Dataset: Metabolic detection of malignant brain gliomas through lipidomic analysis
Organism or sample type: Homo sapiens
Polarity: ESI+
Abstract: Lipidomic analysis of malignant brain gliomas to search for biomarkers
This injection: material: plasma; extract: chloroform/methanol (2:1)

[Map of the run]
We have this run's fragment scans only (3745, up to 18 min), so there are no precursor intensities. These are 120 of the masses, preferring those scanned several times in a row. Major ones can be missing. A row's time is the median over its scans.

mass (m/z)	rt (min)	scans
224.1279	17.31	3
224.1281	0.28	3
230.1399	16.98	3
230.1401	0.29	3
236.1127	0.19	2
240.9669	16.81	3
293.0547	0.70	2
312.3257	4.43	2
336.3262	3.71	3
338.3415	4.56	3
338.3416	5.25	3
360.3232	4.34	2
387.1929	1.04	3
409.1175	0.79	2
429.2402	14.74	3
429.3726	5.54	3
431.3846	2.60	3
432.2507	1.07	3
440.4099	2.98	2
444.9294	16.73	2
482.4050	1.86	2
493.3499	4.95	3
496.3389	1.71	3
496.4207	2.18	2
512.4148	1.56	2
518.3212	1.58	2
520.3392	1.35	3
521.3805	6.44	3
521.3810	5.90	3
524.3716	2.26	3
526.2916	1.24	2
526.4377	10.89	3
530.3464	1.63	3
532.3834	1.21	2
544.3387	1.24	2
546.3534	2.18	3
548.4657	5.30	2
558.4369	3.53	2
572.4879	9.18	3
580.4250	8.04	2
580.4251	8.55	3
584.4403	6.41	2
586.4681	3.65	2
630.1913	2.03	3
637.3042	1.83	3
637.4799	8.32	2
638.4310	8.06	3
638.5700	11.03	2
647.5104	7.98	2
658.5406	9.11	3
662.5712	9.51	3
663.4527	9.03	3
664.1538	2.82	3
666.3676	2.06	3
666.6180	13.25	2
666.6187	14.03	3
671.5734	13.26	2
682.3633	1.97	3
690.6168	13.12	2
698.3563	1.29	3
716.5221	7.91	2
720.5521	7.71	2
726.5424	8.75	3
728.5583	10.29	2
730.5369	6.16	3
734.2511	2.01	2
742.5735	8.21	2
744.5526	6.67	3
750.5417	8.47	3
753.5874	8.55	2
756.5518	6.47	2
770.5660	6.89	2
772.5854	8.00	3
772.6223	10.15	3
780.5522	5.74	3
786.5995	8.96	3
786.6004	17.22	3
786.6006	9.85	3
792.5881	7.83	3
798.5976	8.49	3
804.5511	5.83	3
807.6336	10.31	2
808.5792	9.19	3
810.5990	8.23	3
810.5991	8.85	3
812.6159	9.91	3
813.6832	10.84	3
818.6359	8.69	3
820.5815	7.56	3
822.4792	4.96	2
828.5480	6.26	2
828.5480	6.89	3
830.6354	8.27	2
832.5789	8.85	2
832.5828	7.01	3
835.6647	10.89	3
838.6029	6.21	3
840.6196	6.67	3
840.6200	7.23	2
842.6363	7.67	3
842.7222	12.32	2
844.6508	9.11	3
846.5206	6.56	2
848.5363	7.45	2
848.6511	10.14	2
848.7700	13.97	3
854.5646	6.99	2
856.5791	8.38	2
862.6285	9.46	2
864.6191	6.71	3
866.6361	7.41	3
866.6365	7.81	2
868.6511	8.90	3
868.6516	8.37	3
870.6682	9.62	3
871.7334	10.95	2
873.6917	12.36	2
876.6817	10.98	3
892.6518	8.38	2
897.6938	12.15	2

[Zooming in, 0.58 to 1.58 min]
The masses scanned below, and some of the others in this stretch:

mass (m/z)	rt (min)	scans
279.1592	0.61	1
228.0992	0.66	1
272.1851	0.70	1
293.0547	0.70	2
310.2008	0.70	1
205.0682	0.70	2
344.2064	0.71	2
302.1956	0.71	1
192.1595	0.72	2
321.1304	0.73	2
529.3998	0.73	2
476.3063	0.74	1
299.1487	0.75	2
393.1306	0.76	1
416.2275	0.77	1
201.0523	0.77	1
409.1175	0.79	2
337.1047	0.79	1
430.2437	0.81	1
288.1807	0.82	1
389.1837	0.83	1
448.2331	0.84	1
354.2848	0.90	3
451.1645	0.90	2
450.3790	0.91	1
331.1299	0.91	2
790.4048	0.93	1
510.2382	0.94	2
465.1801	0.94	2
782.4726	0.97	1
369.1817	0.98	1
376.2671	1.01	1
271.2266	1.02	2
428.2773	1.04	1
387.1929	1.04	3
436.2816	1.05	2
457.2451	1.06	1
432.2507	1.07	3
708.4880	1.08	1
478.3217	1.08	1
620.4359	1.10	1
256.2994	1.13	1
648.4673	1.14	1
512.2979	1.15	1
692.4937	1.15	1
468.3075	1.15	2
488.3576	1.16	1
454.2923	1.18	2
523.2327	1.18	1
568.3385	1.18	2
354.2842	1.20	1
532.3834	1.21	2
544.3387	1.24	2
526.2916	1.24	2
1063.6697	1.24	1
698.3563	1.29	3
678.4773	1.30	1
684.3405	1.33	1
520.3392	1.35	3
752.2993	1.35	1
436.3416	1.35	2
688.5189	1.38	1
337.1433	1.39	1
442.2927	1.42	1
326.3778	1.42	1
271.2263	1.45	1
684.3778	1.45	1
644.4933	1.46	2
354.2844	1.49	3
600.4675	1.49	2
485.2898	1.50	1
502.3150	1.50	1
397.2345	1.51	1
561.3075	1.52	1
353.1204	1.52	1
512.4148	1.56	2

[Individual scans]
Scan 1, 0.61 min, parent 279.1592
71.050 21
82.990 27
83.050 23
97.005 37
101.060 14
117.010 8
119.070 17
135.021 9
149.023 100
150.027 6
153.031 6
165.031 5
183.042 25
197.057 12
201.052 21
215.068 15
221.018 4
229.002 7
Ion formula C16H23O4+; adduct and structure open. (p = 0.97). Likely class: Benzene and substituted derivatives.
Peaks: 71.050 = C4H7O+; 83.050 = C5H7O+; 101.060 = C5H9O2+; 119.070 = C5H11O3+; 149.023 = C8H5O3+
Structure candidates for C16H22O4 [M+H]+, most likely first: 4% Diisobutyl phthalate, CC(C)COC(=O)c1ccccc1C(=O)OCC(C)C; 4% Dibutyl phthalate, CCCCOC(=O)c1ccccc1C(=O)OCCCC; 3% Octyl hydrogen phthalate, CCCCCCCCOC(=O)c1ccccc1C(=O)O; 89% none of these

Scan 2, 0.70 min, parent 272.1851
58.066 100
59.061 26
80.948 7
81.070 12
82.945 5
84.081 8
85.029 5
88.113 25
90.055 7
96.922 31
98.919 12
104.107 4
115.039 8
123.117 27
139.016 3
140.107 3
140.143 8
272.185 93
Likely formula C14H25NO4 ([M+H]+, ion C14H26NO4+). (p = 0.95).
Peaks: 58.066 = C3H8N+; 81.070 = C6H9+; 84.081 = C5H10N+; 85.029 = C4H5O2+; 88.113 = C5H14N+; 90.055 = C3H8NO2+; 115.039 = C5H7O3+; 123.117 = C9H15+; 140.143 = C9H18N+; 272.185 = C14H26NO4+ (precursor)
Structure candidates for C14H25NO4 [M+H]+, most likely first: 28% CC1(C)CC(OC(=O)CCCC(=O)O)CC(C)(C)N1; 21% COC(=O)CCC(=O)OC1CC(C)(C)NC(C)(C)C1; 51% none of these

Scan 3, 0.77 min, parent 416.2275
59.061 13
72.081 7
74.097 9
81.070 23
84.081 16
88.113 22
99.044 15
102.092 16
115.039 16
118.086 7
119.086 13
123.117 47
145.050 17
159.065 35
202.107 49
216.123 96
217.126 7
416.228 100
Likely formula C20H33NO8 ([M+H]+, ion C20H34NO8+). (p = 0.93).
Peaks: 72.081 = C4H10N+; 74.097 = C4H12N+; 81.070 = C6H9+; 84.081 = C5H10N+; 88.113 = C5H14N+; 99.044 = C5H7O2+; 102.092 = C5H12NO+; 115.039 = C5H7O3+; 118.086 = C5H12NO2+; 119.086 = C9H11+; 123.117 = C9H15+; 145.050 = C6H9O4+; 159.065 = C7H11O4+; 202.107 = C9H16NO4+; 216.123 = C10H18NO4+; 416.228 = C20H34NO8+ (precursor)

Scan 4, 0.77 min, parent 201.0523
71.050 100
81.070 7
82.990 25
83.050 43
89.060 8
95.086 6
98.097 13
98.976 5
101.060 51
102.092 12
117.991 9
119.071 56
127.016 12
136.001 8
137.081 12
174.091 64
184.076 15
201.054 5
Tentatively OCC(CO)(CO)COP(O)O (C5H13O6P, [M+H]+). (p = 0.68).
Peaks: 71.050 = C4H7O+; 82.990 = H4O3P+; 83.050 = C5H7O+; 89.060 = C4H9O2+; 101.060 = C5H9O2+; 119.071 = C5H11O3+ (loss of H3O3P); 127.016 = C2H8O4P+ (loss of C3H6O2); 201.054 = C5H14O6P+ (precursor)
Structure candidates for C5H13O6P [M+H]+, most likely first: 68% OCC(CO)(CO)COP(O)O; 32% none of these

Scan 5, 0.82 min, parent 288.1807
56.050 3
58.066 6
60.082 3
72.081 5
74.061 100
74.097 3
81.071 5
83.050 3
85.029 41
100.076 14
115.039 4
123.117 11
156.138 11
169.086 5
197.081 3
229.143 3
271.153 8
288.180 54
Fragments are those of a acylcarnitine. Mass fits CAR 7:1;O, C14H25NO5, as [M+H]+.
Peaks: 58.066 = C3H8N+; 72.081 = C4H10N+; 74.061 = C3H8NO+; 81.071 = C6H9+; 85.029 = C4H5O2+; 100.076 = C5H10NO+; 123.117 = C9H15+; 156.138 = C9H18NO+; 169.086 = C9H13O3+; 271.153 = C14H23O5+ (loss of NH3); 288.180 = C14H26NO5+ (precursor)

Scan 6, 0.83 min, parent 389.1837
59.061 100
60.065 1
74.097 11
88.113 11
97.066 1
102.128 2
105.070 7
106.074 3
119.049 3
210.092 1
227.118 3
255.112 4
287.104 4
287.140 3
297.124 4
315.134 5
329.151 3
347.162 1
Fragments with one fitting formula: 105.070 C8H9+, 88.113 C5H14N+, 74.097 C4H12N+, 59.061 C2H7N2+.

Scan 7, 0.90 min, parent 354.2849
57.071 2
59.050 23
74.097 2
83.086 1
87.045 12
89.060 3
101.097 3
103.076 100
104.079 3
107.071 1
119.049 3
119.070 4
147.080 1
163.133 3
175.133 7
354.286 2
Likely formula C17H36O6 ([M+NH4]+, ion C17H40NO6+). (p = 0.95). Likely class: Organooxygen compounds.
Peaks: 59.050 = C3H7O+; 87.045 = C4H7O2+; 103.076 = C5H11O2+; 175.133 = C9H19O3+; 354.286 = C17H40NO6+ (precursor)
Structure candidates for C17H36O6 [M+NH4]+, most likely first: 42% CCCCOCCOCCOCOCCOCCOCCCC; 58% none of these

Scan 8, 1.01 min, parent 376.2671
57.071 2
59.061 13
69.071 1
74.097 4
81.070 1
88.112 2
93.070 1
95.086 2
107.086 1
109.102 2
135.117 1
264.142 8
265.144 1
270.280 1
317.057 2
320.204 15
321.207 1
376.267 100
Ion formula C17H39NNaO6+; adduct and structure open. Another ion of the same compound would help confirm this.

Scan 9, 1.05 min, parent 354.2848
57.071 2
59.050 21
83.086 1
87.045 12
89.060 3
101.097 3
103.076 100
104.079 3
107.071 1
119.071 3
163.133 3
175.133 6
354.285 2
Likely formula C17H36O6 ([M+NH4]+, ion C17H40NO6+). (p = 0.95).
Peaks: 59.050 = C3H7O+; 87.045 = C4H7O2+; 103.076 = C5H11O2+; 175.133 = C9H19O3+; 354.285 = C17H40NO6+ (precursor)
Structure candidates for C17H36O6 [M+NH4]+, most likely first: 42% CCCCOCCOCCOCOCCOCCOCCCC; 58% none of these

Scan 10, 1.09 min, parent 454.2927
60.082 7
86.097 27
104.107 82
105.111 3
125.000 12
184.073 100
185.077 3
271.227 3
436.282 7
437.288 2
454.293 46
Level 3: LPC 13:0 | C21H44NO7P | [M+H]+. Branching and the place of the chain on the backbone are not determined.
Peaks: 60.082 = C3H10N+; 86.097 = C5H12N+; 104.107 = C5H14NO+; 125.000 = C2H6O4P+; 184.073 = C5H15NO4P+; 436.282 = C21H43NO6P+ (loss of H2O); 454.293 = C21H45NO7P+ (precursor)

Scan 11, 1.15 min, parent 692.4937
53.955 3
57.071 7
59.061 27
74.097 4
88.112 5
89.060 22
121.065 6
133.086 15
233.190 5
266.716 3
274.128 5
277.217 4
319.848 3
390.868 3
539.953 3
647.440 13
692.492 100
Precursor loses C2H7N to 647.440. Fragments with one fitting formula: 89.060 C4H9O2+, 88.112 C5H14N+, 74.097 C4H12N+, 59.061 C2H7N2+, 57.071 C4H9+.

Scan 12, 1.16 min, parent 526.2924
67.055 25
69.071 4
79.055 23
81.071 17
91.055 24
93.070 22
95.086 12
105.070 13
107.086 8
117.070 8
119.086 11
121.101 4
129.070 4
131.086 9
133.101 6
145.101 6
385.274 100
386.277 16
LPE 22:6, C27H44NO7P, [M+H]+; lysophosphatidylethanolamine by its class-specific fragments. Double-bond position and branching are not determined.
Peaks: 67.055 = C5H7+; 69.071 = C5H9+; 79.055 = C6H7+; 81.071 = C6H9+; 91.055 = C7H7+; 93.070 = C7H9+; 95.086 = C7H11+; 105.070 = C8H9+; 107.086 = C8H11+; 117.070 = C9H9+; 119.086 = C9H11+; 121.101 = C9H13+; 129.070 = C10H9+; 131.086 = C10H11+; 133.101 = C10H13+; 145.101 = C11H13+

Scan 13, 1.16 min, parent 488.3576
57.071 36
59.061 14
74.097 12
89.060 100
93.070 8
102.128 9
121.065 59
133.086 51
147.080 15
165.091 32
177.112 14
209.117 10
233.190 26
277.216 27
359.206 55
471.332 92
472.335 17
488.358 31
Ion formula C26H50NO7+; adduct and structure open. (p = 1.00).
Peaks: 57.071 = C4H9+; 93.070 = C7H9+; 121.065 = C8H9O+; 147.080 = C10H11O+; 165.091 = C10H13O2+; 209.117 = C12H17O3+; 233.190 = C16H25O+; 359.206 = C18H31O7+; 471.332 = C26H47O7+ (loss of NH3); 488.358 = C26H50NO7+ (precursor)

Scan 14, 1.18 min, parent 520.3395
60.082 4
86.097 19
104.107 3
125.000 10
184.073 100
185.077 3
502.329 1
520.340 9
Fragments are those of a lysophosphatidylcholine. Mass fits LPC 18:2, C26H50NO7P, as [M+H]+.
Peaks: 86.097 = C5H12N+; 125.000 = C2H6O4P+; 184.073 = C5H15NO4P+; 520.340 = C26H51NO7P+ (precursor)

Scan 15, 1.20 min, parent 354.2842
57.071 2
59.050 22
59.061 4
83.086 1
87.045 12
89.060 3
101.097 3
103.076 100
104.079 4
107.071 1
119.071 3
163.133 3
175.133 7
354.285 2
Likely formula C17H36O6 ([M+NH4]+, ion C17H40NO6+). (p = 0.95). Likely class: Organooxygen compounds.
Peaks: 59.050 = C3H7O+; 87.045 = C4H7O2+; 103.076 = C5H11O2+; 175.133 = C9H19O3+; 354.285 = C17H40NO6+ (precursor)
Structure candidates for C17H36O6 [M+NH4]+, most likely first: 42% CCCCOCCOCCOCOCCOCCOCCCC; 58% none of these

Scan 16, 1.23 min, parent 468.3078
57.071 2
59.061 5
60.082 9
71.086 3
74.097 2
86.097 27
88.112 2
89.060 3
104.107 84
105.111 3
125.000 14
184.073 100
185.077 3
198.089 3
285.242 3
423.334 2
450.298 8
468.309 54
[M+H]+ of LPC 14:0, C22H46NO7P (rule-based lipid annotation). Branching and the place of the chain on the backbone are not determined.
Peaks: 60.082 = C3H10N+; 86.097 = C5H12N+; 104.107 = C5H14NO+; 125.000 = C2H6O4P+; 184.073 = C5H15NO4P+; 450.298 = C22H45NO6P+ (loss of H2O); 468.309 = C22H47NO7P+ (precursor)

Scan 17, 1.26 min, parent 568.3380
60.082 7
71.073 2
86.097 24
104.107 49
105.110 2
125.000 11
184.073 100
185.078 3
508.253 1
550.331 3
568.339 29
Level 3: LPC 22:6 | C30H50NO7P | [M+H]+. The chain is known only by its carbons and double bonds.
Peaks: 60.082 = C3H10N+; 86.097 = C5H12N+; 104.107 = C5H14NO+; 125.000 = C2H6O4P+; 184.073 = C5H15NO4P+; 568.339 = C30H51NO7P+ (precursor)

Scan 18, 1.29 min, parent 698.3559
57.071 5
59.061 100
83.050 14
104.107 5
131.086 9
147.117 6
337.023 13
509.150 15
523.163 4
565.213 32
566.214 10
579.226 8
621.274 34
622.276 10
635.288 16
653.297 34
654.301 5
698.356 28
Formula only (level 4): C38H42F3N9O, [M+H]+.
Peaks: 57.071 = C4H9+; 59.061 = C2H7N2+; 83.050 = C5H7O+; 104.107 = C5H14NO+; 131.086 = C10H11+; 147.117 = C11H15+; 509.150 = C29H18F3N5O+•; 565.213 = C33H26F3N5O+•; 621.274 = C35H32F3N8+; 635.288 = C36H34F3N8+; 653.297 = C36H36F3N8O+ (loss of C2H7N); 698.356 = C38H43F3N9O+ (precursor)

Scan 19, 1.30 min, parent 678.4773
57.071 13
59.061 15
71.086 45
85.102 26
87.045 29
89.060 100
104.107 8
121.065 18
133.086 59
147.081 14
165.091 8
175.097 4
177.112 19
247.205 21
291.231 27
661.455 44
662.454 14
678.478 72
Ion formula C35H68NO11+; adduct and structure open. (p = 0.99).
Peaks: 57.071 = C4H9+; 71.086 = C5H11+; 85.102 = C6H13+; 87.045 = C4H7O2+; 89.060 = C4H9O2+; 121.065 = C8H9O+; 133.086 = C6H13O3+; 147.081 = C10H11O+; 165.091 = C10H13O2+; 175.097 = C8H15O4+; 177.112 = C8H17O4+; 291.231 = C19H31O2+; 661.455 = C35H65O11+ (loss of NH3); 662.454 = C34H64NO11+ (loss of CH4); 678.478 = C35H68NO11+ (precursor)

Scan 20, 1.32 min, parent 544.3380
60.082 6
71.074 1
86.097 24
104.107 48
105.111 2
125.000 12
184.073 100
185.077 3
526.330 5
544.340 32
Lipid: LPC 20:4 (C28H50NO7P, [M+H]+). Double-bond position and branching are not determined.
Peaks: 60.082 = C3H10N+; 86.097 = C5H12N+; 104.107 = C5H14NO+; 125.000 = C2H6O4P+; 184.073 = C5H15NO4P+; 526.330 = C28H49NO6P+ (loss of H2O); 544.340 = C28H51NO7P+ (precursor)

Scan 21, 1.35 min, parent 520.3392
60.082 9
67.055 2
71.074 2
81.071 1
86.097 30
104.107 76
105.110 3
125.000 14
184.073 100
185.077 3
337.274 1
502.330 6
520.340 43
Level 3: LPC 18:2 | C26H50NO7P | [M+H]+. Double-bond position and branching are not determined.
Peaks: 60.082 = C3H10N+; 86.097 = C5H12N+; 104.107 = C5H14NO+; 125.000 = C2H6O4P+; 184.073 = C5H15NO4P+; 502.330 = C26H49NO6P+ (loss of H2O); 520.340 = C26H51NO7P+ (precursor)

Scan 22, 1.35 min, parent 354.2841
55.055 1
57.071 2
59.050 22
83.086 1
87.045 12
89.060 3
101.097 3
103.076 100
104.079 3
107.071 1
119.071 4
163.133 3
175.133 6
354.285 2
Likely formula C17H36O6 ([M+NH4]+, ion C17H40NO6+). (p = 0.95). Likely class: Organooxygen compounds.
Peaks: 59.050 = C3H7O+; 87.045 = C4H7O2+; 103.076 = C5H11O2+; 175.133 = C9H19O3+; 354.285 = C17H40NO6+ (precursor)
Structure candidates for C17H36O6 [M+NH4]+, most likely first: 42% CCCCOCCOCCOCOCCOCCOCCCC; 58% none of these

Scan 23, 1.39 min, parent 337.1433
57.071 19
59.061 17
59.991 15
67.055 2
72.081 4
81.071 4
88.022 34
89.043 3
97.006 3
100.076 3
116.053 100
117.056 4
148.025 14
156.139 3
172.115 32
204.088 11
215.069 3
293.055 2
Tentative composition C14H29N2OS3+. (p = 0.50).
Peaks: 57.071 = C4H9+; 59.061 = C2H7N2+; 59.991 = CH2NS+; 88.022 = C3H6NS+; 116.053 = C5H10NS+; 148.025 = C5H10NS2+; 172.115 = C9H18NS+; 204.088 = C9H18NS2+

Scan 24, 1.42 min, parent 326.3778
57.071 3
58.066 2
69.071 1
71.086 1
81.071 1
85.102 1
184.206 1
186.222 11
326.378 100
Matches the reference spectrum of Didecyl-dimethylammonium. Formula C22H48N, ion [M]+, structure CCCCCCCCCC[N+](C)(C)CCCCCCCCCC. Branching and double-bond position are not determined by this spectrum.
Peaks: 57.071 = C4H9+; 58.066 = C3H8N+; 71.086 = C5H11+; 184.206 = C12H26N+; 186.222 = C12H28N+; 326.378 = C22H48N+ (precursor)

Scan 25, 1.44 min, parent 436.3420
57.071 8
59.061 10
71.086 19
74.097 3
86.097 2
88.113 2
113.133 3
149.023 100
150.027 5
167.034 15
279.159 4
Likely formula C26H42O4 ([M+NH4]+, ion C26H46NO4+). (p = 0.96). Likely class: Benzene and substituted derivatives.
Peaks: 57.071 = C4H9+; 71.086 = C5H11+; 149.023 = C8H5O3+; 167.034 = C8H7O4+; 279.159 = C16H23O4+

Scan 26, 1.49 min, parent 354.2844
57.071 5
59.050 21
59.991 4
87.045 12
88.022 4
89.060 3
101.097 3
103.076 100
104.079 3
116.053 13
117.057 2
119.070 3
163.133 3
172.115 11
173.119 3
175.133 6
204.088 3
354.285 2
Likely formula C17H36O6 ([M+NH4]+, ion C17H40NO6+). (p = 0.92). Likely class: Organooxygen compounds.
Peaks: 57.071 = C4H9+; 59.050 = C3H7O+; 87.045 = C4H7O2+; 103.076 = C5H11O2+; 175.133 = C9H19O3+; 354.285 = C17H40NO6+ (precursor)
Structure candidates for C17H36O6 [M+NH4]+, most likely first: 42% CCCCOCCOCCOCOCCOCCOCCCC; 58% none of these

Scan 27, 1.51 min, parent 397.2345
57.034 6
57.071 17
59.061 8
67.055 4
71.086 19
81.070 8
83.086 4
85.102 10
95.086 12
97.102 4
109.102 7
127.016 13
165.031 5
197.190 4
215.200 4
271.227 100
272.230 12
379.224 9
Likely formula C18H37O7P ([M+H]+, ion C18H38O7P+). (p = 0.80).
Peaks: 57.034 = C3H5O+; 57.071 = C4H9+; 67.055 = C5H7+; 71.086 = C5H11+; 81.070 = C6H9+; 85.102 = C6H13+; 95.086 = C7H11+; 97.102 = C7H13+; 109.102 = C8H13+; 127.016 = C2H8O4P+; 165.031 = C5H10O4P+; 215.200 = C13H27O2+; 271.227 = C16H31O3+; 379.224 = C18H36O6P+ (loss of H2O)
Structure candidates for C18H37O7P [M+H]+, most likely first: 8% CCCCCCCCCCCCC(=O)OCC(O)COP(=O)(OC)OC (in silico); 5% CCCCCCCCCCCCC(=O)OCC(O)COP(=O)(O)OCC (in silico); 87% none of these

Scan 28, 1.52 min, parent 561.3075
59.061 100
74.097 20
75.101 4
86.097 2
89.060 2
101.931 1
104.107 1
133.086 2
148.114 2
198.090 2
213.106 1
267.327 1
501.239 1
Fragments with one fitting formula: 74.097 C4H12N+, 59.061 C2H7N2+.

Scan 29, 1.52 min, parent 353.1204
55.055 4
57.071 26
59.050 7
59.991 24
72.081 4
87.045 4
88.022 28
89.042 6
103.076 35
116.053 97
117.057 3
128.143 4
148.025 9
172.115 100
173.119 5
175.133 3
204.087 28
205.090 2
Fragments with one fitting formula: 59.050 C3H7O+, 57.071 C4H9+.

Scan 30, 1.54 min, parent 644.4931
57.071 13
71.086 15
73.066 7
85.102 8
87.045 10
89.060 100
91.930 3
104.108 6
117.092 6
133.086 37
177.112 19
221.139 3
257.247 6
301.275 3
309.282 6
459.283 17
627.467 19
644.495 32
Ion formula C32H70NO11+; adduct and structure open. (p = 1.00). Likely class: Organooxygen compounds.
Peaks: 57.071 = C4H9+; 71.086 = C5H11+; 73.066 = C4H9O+; 85.102 = C6H13+; 87.045 = C4H7O2+; 89.060 = C4H9O2+; 117.092 = C6H13O2+; 133.086 = C6H13O3+; 177.112 = C8H17O4+; 257.247 = C16H33O2+; 459.283 = C20H43O11+; 627.467 = C32H67O11+ (loss of NH3); 644.495 = C32H70NO11+ (precursor)

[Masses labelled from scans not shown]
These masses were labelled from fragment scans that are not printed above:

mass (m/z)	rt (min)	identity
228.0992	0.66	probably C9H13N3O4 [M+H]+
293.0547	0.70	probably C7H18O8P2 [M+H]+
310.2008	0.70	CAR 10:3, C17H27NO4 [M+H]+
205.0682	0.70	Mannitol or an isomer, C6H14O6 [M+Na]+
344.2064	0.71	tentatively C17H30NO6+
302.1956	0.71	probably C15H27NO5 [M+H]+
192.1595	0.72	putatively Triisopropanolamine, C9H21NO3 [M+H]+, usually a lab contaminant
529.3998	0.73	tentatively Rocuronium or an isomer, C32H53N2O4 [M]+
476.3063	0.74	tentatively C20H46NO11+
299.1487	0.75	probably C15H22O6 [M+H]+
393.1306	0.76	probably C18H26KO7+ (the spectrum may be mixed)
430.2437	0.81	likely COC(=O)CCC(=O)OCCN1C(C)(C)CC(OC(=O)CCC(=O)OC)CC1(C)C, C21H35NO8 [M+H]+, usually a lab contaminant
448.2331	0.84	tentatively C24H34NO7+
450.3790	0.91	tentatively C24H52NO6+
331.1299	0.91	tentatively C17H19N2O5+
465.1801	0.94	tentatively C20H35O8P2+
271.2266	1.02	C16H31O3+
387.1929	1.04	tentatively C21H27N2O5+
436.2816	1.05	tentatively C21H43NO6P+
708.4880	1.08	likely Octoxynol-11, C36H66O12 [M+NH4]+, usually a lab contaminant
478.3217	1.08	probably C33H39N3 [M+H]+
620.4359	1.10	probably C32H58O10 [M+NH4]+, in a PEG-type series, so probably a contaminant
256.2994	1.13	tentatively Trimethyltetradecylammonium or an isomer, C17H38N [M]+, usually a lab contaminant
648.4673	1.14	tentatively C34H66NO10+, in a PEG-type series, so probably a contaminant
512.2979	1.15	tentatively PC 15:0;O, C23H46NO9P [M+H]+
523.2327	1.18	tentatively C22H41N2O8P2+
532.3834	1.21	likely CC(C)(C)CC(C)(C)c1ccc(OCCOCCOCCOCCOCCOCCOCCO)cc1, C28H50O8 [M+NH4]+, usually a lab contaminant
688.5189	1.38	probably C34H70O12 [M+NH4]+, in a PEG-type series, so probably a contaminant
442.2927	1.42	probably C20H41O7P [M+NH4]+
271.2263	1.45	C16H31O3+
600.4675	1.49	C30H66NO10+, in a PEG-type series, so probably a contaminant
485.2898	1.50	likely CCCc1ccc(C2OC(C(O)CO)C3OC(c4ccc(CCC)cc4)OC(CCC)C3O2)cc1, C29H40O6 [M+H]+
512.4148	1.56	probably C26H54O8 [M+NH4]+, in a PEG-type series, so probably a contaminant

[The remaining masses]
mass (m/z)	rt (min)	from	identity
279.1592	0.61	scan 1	C16H23O4+
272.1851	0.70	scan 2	probably C14H25NO4 [M+H]+
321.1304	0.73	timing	probably [M+Na]+ of the molecule that gives 299.1487 (C15H22O6)
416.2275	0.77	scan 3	probably C20H33NO8 [M+H]+
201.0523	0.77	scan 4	tentatively OCC(CO)(CO)COP(O)O, C5H13O6P [M+H]+, usually a lab contaminant
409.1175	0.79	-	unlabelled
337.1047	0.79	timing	probably [M+K]+ of the molecule that gives 299.1487 (C15H22O6)
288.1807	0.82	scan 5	CAR 7:1;O, C14H25NO5 [M+H]+
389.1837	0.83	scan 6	unlabelled
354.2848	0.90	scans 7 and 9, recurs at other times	probably C17H36O6 [M+NH4]+ (perhaps background, or a peak's tail)
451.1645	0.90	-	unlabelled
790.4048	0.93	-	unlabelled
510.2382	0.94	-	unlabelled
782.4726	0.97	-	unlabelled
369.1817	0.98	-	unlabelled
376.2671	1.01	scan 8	probably C17H39NNaO6+
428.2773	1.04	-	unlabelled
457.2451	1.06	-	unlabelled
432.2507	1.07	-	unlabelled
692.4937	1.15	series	likely a PEG-type polymer or detergent, one of a series 44.026 Da apart in neutral mass
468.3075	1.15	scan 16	LPC 14:0, C22H46NO7P [M+H]+
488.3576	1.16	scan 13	C26H50NO7+, in a PEG-type series, so probably a contaminant
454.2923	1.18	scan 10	LPC 13:0, C21H44NO7P [M+H]+
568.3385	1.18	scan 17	LPC 22:6, C30H50NO7P [M+H]+
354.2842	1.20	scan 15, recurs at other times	probably C17H36O6 [M+NH4]+ (perhaps background, or a peak's tail)
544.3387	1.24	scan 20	LPC 20:4, C28H50NO7P [M+H]+
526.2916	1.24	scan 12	LPE 22:6, C27H44NO7P [M+H]+
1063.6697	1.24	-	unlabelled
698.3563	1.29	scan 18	probably C38H42F3N9O [M+H]+
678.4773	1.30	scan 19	C35H68NO11+
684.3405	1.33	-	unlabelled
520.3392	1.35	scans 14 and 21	LPC 18:2, C26H50NO7P [M+H]+
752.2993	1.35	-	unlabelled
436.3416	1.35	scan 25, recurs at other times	probably C26H42O4 [M+NH4]+ (perhaps background, or a peak's tail)
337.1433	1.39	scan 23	tentatively C14H29N2OS3+
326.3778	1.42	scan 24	putatively Didecyl-dimethylammonium or an isomer, C22H48N [M]+, usually a lab contaminant
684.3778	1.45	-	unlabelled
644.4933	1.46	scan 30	C32H70NO11+, in a PEG-type series, so probably a contaminant
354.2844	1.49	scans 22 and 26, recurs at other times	probably C17H36O6 [M+NH4]+ (perhaps background, or a peak's tail)
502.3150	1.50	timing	probably [M+NH4]+ of the molecule that gives 485.2898 (C29H40O6)
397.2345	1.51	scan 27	probably C18H37O7P [M+H]+
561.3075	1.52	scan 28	unlabelled
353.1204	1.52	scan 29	unlabelled

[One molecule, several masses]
- At 0.75 min, 3 masses probably come from one molecule, C15H22O6: 299.1487 [M+H]+, 321.1304 [M+Na]+ and 337.1047 [M+K]+.
- At 1.50 min, 2 masses probably come from one molecule, likely CCCc1ccc(C2OC(C(O)CO)C3OC(c4ccc(CCC)cc4)OC(CCC)C3O2)cc1 (C29H40O6): 485.2898 [M+H]+ and 502.3150 [M+NH4]+.